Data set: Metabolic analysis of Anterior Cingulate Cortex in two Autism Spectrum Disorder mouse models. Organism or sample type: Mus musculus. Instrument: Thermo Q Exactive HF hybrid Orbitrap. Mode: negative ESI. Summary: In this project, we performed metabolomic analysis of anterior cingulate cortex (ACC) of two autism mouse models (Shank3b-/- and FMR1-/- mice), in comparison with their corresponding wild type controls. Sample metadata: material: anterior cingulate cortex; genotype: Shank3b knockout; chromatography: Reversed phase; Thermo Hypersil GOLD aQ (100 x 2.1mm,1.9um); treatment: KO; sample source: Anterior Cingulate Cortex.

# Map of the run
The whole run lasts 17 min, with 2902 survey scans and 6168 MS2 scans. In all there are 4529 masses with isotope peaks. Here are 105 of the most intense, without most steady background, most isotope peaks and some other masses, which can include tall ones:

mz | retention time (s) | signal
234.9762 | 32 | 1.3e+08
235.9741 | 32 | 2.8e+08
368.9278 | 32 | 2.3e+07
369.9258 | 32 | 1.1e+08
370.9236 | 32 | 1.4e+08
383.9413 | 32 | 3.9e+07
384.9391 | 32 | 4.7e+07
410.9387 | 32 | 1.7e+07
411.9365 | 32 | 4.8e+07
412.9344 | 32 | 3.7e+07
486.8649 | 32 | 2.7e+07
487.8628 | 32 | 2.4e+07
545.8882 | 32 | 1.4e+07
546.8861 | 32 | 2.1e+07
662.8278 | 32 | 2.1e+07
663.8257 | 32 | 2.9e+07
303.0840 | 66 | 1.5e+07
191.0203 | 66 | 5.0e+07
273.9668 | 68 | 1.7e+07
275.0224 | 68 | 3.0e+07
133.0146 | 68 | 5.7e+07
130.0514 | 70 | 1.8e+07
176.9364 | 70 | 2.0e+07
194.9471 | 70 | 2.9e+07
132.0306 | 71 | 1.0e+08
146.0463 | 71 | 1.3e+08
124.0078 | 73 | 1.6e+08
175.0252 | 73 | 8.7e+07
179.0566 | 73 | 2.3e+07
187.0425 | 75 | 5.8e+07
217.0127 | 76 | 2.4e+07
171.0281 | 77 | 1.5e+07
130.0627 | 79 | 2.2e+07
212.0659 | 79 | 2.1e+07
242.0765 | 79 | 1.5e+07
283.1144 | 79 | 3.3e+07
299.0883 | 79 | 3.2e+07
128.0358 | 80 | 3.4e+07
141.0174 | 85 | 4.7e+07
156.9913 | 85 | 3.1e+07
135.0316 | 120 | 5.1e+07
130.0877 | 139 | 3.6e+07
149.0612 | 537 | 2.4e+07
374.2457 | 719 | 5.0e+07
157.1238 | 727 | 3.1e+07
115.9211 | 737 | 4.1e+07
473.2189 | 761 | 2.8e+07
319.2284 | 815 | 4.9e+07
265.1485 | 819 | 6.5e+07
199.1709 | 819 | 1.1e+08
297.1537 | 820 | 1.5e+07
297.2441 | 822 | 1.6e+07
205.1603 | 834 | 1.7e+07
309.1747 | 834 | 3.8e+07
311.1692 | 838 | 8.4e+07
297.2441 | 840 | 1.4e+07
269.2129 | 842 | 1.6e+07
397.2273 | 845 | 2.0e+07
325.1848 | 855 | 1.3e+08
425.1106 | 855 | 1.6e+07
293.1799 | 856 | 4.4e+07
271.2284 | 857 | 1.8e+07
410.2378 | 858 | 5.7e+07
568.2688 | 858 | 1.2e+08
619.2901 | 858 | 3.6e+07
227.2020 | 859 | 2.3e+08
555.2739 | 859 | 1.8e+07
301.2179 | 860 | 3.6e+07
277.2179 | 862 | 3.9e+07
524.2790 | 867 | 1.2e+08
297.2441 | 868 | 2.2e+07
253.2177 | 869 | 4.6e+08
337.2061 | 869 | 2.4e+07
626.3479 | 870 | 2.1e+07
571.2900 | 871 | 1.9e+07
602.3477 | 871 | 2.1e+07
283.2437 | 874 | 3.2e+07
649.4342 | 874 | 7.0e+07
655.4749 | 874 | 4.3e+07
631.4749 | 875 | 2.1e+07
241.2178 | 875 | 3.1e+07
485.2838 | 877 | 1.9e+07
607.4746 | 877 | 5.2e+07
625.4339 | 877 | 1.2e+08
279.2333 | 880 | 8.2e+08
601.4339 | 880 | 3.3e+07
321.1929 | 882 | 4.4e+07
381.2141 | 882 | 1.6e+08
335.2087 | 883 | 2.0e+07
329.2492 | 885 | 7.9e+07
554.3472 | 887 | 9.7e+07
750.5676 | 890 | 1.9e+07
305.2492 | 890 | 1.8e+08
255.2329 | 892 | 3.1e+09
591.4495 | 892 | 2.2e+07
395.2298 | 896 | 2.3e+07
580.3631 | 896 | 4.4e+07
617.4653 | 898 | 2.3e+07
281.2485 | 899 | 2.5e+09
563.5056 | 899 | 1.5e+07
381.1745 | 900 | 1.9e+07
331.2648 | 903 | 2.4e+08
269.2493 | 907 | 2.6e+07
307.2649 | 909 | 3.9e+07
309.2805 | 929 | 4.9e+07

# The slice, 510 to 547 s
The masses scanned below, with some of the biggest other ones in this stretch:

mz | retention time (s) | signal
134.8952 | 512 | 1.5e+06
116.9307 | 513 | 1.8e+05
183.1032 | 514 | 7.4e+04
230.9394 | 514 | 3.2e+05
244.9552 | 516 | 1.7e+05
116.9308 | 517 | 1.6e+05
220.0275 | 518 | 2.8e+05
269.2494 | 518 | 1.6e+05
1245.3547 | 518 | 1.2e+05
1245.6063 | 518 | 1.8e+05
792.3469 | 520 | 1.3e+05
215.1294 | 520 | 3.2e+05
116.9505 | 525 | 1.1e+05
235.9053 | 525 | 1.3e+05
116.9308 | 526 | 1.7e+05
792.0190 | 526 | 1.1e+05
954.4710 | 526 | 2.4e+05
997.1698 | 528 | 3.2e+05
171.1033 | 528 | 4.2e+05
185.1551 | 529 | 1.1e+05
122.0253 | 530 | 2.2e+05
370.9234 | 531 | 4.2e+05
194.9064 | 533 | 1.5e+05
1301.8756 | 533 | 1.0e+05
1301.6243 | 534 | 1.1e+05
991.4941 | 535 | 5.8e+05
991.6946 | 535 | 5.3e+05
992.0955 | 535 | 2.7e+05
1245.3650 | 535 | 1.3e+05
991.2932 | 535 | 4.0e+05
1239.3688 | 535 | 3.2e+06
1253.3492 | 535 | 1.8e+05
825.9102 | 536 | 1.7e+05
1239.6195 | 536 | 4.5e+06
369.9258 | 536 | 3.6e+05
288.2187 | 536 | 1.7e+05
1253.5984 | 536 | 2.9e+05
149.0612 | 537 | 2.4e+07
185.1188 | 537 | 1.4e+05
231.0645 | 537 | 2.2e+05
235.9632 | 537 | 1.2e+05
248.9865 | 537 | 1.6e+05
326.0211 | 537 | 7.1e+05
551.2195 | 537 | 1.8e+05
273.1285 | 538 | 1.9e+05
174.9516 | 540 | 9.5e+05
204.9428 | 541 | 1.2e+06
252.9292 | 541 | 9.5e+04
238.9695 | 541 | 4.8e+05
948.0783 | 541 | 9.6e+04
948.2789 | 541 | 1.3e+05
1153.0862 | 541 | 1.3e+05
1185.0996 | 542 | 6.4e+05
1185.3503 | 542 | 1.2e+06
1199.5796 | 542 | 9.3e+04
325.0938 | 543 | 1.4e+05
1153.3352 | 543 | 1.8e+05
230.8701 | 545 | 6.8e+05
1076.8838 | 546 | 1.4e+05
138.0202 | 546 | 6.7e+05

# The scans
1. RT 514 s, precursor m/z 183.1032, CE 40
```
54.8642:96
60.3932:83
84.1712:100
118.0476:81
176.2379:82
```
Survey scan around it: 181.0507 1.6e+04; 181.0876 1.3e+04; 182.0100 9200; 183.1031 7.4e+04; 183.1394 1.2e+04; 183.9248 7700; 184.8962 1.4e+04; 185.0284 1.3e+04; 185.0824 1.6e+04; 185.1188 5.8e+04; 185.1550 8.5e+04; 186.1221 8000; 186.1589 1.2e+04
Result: Composition C10H15O3-; not identified further. This scan alone may not settle the call. Much of the strong signal is not assigned to this ion.

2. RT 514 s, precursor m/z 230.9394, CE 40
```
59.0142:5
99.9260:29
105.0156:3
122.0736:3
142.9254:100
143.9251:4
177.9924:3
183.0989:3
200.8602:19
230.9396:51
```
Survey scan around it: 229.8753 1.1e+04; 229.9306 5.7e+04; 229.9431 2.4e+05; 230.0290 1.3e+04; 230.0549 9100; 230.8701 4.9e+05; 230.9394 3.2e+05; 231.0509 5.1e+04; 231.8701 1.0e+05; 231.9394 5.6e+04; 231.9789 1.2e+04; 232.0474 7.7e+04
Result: Reads as inorganic or metal-containing ion. The spectrum may be mixed.

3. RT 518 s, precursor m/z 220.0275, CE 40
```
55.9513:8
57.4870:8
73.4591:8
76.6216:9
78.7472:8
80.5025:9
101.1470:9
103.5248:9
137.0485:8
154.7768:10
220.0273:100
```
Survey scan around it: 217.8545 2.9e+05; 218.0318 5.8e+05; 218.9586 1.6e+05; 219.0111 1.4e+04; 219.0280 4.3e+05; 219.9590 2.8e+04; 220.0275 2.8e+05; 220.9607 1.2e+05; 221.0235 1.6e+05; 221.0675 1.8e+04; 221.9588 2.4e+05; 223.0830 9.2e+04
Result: Reads as inorganic or metal-containing ion. This scan alone may not settle the call.

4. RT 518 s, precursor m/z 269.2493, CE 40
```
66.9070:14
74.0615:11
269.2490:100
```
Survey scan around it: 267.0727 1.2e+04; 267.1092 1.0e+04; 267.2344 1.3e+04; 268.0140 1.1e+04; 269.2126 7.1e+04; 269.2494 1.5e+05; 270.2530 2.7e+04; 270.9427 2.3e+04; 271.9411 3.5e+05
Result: Tentative composition C17H33O2-. This scan alone may not settle the call.

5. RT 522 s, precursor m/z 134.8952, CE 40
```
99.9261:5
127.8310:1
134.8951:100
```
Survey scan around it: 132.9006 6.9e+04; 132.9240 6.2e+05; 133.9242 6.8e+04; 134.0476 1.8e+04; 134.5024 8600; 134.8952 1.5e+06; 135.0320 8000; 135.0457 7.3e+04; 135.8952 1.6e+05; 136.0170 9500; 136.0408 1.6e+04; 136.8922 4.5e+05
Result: Reads as inorganic or metal-containing ion. This scan alone may not settle the call.

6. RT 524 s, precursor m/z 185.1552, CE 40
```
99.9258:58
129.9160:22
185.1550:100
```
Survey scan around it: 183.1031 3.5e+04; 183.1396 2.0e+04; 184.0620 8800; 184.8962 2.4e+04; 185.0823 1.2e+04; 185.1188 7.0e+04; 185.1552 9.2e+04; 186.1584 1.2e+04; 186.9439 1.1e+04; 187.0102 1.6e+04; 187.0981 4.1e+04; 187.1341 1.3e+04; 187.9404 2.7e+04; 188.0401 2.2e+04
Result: Tentative composition C11H21O2-. This scan alone may not settle the call. The spectrum may be mixed.

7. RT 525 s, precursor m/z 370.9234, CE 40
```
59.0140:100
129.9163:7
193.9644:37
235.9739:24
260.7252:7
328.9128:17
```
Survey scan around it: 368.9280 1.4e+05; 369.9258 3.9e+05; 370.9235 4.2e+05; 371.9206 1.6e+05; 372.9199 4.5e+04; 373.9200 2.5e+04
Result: Reads as inorganic or metal-containing ion.

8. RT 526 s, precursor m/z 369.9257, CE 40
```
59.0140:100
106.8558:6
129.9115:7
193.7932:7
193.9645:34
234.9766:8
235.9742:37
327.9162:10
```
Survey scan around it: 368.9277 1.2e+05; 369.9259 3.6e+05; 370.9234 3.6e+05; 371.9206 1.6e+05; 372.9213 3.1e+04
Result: Reads as inorganic or metal-containing ion.

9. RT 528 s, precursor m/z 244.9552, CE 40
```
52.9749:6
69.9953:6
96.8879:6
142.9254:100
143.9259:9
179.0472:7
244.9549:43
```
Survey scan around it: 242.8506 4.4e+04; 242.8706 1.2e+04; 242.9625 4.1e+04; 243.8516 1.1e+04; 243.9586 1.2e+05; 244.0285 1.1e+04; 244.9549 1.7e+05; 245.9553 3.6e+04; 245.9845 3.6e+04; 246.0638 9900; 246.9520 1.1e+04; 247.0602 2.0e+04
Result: Reads as inorganic or metal-containing ion.

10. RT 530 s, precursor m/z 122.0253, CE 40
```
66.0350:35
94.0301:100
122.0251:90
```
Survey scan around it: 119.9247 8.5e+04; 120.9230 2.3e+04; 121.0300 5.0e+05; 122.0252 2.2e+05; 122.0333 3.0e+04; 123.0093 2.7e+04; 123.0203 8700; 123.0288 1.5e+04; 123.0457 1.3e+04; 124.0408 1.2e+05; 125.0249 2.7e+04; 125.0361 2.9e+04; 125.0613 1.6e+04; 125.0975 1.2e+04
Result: C6H4NO2-; most likely C6H5NO2 as [M-H]-. No structure assigned.
Fragment ions:
  122.0251: precursor
  94.0301: C5H4NO-
  66.0350: C4H4N-
Ranked candidates for C6H5NO2 [M-H]-:
  1H-pyrrole-2,5-dicarbaldehyde, O=Cc1ccc(C=O)[nH]1: 8%
  1H-pyrrole-2,4-dicarbaldehyde, O=Cc1c[nH]c(C=O)c1: 5%
  none of these: 87%

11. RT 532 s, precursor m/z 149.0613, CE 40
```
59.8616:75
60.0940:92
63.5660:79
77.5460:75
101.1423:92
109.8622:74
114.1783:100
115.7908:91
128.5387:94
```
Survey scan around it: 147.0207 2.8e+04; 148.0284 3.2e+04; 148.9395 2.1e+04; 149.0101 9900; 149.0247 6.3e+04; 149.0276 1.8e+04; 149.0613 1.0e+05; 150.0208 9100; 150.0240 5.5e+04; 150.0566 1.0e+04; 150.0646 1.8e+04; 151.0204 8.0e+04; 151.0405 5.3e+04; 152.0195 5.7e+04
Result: Composition C9H9O2-; not identified further. This scan alone may not settle the call. Much of the strong signal is not assigned to this ion. The spectrum may be mixed.

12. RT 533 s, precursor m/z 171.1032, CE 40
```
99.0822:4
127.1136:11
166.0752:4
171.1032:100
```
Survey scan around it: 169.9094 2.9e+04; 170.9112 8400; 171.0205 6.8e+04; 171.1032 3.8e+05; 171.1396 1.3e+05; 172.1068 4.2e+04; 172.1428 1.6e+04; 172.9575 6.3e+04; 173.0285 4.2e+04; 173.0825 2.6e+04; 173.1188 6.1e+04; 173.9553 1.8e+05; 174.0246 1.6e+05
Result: Composition C9H15O3-; not identified further.
Fragment ions:
  171.1032: precursor
  127.1136: C8H15O-
  99.0822: C6H11O-

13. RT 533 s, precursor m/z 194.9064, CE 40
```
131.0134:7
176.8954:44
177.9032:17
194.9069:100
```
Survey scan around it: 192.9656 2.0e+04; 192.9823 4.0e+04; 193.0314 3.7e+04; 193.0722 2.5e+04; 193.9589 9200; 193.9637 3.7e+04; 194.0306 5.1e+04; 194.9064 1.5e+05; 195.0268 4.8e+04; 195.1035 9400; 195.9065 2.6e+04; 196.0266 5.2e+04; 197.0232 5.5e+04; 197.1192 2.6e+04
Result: Reads as inorganic or metal-containing ion. This scan alone may not settle the call.

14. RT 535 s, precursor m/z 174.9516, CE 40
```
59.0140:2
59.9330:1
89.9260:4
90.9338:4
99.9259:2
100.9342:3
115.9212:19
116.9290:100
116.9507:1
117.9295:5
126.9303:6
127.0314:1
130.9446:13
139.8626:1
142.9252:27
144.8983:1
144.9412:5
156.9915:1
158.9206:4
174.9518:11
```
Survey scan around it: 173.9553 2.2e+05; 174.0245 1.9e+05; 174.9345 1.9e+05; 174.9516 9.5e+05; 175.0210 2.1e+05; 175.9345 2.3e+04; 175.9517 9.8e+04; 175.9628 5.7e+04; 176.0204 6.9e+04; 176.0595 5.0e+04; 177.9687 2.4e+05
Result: Reads as inorganic or metal-containing ion.

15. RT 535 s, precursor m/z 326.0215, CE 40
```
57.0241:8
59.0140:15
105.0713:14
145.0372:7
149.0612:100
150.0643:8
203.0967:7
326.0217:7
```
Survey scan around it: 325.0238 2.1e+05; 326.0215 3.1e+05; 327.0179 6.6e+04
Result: Formula: undetermined. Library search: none.

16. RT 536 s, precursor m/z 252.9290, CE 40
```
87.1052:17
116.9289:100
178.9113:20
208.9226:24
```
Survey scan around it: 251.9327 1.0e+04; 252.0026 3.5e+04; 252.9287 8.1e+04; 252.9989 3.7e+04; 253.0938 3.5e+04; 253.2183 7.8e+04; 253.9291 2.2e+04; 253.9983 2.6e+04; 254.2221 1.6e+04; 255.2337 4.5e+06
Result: Reads as inorganic or metal-containing ion. The spectrum may be mixed.

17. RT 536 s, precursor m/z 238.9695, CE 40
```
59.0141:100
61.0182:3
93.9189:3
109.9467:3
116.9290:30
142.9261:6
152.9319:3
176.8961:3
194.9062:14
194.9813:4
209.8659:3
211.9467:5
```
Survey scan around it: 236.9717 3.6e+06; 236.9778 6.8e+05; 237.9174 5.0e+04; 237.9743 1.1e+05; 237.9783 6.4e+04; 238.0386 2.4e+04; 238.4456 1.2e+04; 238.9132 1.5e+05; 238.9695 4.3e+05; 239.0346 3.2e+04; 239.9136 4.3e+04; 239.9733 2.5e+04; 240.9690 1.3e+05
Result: Formula candidates: C6H7O6S2-, score 0.39. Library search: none.

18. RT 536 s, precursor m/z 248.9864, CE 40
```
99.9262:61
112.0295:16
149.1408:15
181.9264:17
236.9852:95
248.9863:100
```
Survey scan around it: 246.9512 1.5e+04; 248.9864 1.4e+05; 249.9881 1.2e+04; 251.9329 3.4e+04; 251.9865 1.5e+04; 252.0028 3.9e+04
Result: Reads as inorganic or metal-containing ion.

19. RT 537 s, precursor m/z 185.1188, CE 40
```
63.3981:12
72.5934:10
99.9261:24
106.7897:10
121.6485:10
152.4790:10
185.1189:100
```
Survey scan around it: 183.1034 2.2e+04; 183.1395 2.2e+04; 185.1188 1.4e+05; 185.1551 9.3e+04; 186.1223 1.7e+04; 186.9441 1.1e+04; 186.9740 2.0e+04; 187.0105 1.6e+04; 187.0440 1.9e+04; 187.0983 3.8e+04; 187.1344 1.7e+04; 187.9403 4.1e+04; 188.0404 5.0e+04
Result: Tentative composition C10H17O3-. This scan alone may not settle the call.

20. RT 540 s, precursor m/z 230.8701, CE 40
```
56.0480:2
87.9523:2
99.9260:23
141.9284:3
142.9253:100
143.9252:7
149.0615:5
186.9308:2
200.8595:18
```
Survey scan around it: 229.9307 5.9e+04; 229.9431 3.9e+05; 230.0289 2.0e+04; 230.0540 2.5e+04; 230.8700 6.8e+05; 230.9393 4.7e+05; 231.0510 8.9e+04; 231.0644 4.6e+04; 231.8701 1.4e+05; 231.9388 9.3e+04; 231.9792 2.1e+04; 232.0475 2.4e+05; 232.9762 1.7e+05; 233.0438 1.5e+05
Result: Reads as inorganic or metal-containing ion.

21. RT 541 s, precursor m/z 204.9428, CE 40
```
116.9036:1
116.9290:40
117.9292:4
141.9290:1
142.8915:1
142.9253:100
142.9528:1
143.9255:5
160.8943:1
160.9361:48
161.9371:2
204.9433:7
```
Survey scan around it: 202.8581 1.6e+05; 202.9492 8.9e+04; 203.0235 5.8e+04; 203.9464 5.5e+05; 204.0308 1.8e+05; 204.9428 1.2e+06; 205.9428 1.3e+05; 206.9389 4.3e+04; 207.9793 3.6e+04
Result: Reads as inorganic or metal-containing ion.

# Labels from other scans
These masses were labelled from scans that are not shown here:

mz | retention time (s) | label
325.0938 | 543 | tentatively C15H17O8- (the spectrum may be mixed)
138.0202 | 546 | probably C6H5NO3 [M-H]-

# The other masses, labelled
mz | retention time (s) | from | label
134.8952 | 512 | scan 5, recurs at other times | probably an inorganic or metal-containing ion (perhaps background, or a peak's tail)
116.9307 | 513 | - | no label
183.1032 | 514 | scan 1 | probably C10H15O3- (the spectrum may be mixed)
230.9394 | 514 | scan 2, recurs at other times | probably an inorganic or metal-containing ion (perhaps background, or a peak's tail)
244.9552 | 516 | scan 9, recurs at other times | probably an inorganic or metal-containing ion (perhaps background, or a peak's tail)
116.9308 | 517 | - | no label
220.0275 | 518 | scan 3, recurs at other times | probably an inorganic or metal-containing ion (perhaps background, or a peak's tail)
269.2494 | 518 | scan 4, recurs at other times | tentatively C17H33O2- (perhaps background, or a peak's tail)
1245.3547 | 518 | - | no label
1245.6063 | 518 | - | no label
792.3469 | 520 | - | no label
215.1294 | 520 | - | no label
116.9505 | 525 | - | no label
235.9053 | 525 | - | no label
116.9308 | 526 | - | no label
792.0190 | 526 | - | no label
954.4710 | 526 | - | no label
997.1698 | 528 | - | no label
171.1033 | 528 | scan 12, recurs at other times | C9H15O3- (perhaps background, or a peak's tail)
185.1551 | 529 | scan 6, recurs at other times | tentatively C11H21O2- (the spectrum may be mixed) (perhaps background, or a peak's tail)
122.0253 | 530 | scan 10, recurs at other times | probably C6H5NO2 [M-H]- (perhaps background, or a peak's tail)
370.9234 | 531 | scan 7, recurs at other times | probably an inorganic or metal-containing ion (perhaps background, or a peak's tail)
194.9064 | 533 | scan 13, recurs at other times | probably an inorganic or metal-containing ion (perhaps background, or a peak's tail)
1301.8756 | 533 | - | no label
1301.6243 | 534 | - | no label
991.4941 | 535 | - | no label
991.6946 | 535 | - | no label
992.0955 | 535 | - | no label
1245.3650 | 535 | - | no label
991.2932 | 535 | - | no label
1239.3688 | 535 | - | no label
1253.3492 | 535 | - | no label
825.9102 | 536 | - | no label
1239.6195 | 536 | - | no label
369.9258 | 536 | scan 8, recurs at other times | probably an inorganic or metal-containing ion (perhaps background, or a peak's tail)
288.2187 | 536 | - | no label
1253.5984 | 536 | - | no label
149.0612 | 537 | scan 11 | probably C9H9O2- (the spectrum may be mixed)
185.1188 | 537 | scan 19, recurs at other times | tentatively C10H17O3- (perhaps background, or a peak's tail)
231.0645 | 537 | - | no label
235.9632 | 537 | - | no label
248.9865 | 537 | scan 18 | probably an inorganic or metal-containing ion
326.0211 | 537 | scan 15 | no label
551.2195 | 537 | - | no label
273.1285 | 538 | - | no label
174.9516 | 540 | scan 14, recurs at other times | probably an inorganic or metal-containing ion (perhaps background, or a peak's tail)
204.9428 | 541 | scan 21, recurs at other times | probably an inorganic or metal-containing ion (perhaps background, or a peak's tail)
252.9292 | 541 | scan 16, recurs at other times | probably an inorganic or metal-containing ion (perhaps background, or a peak's tail)
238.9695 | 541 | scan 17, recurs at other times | no label (perhaps background, or a peak's tail)
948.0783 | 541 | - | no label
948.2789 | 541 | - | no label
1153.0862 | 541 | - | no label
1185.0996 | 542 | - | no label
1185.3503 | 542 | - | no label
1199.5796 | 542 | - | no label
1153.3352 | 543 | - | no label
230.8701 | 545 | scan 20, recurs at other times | probably an inorganic or metal-containing ion (perhaps background, or a peak's tail)
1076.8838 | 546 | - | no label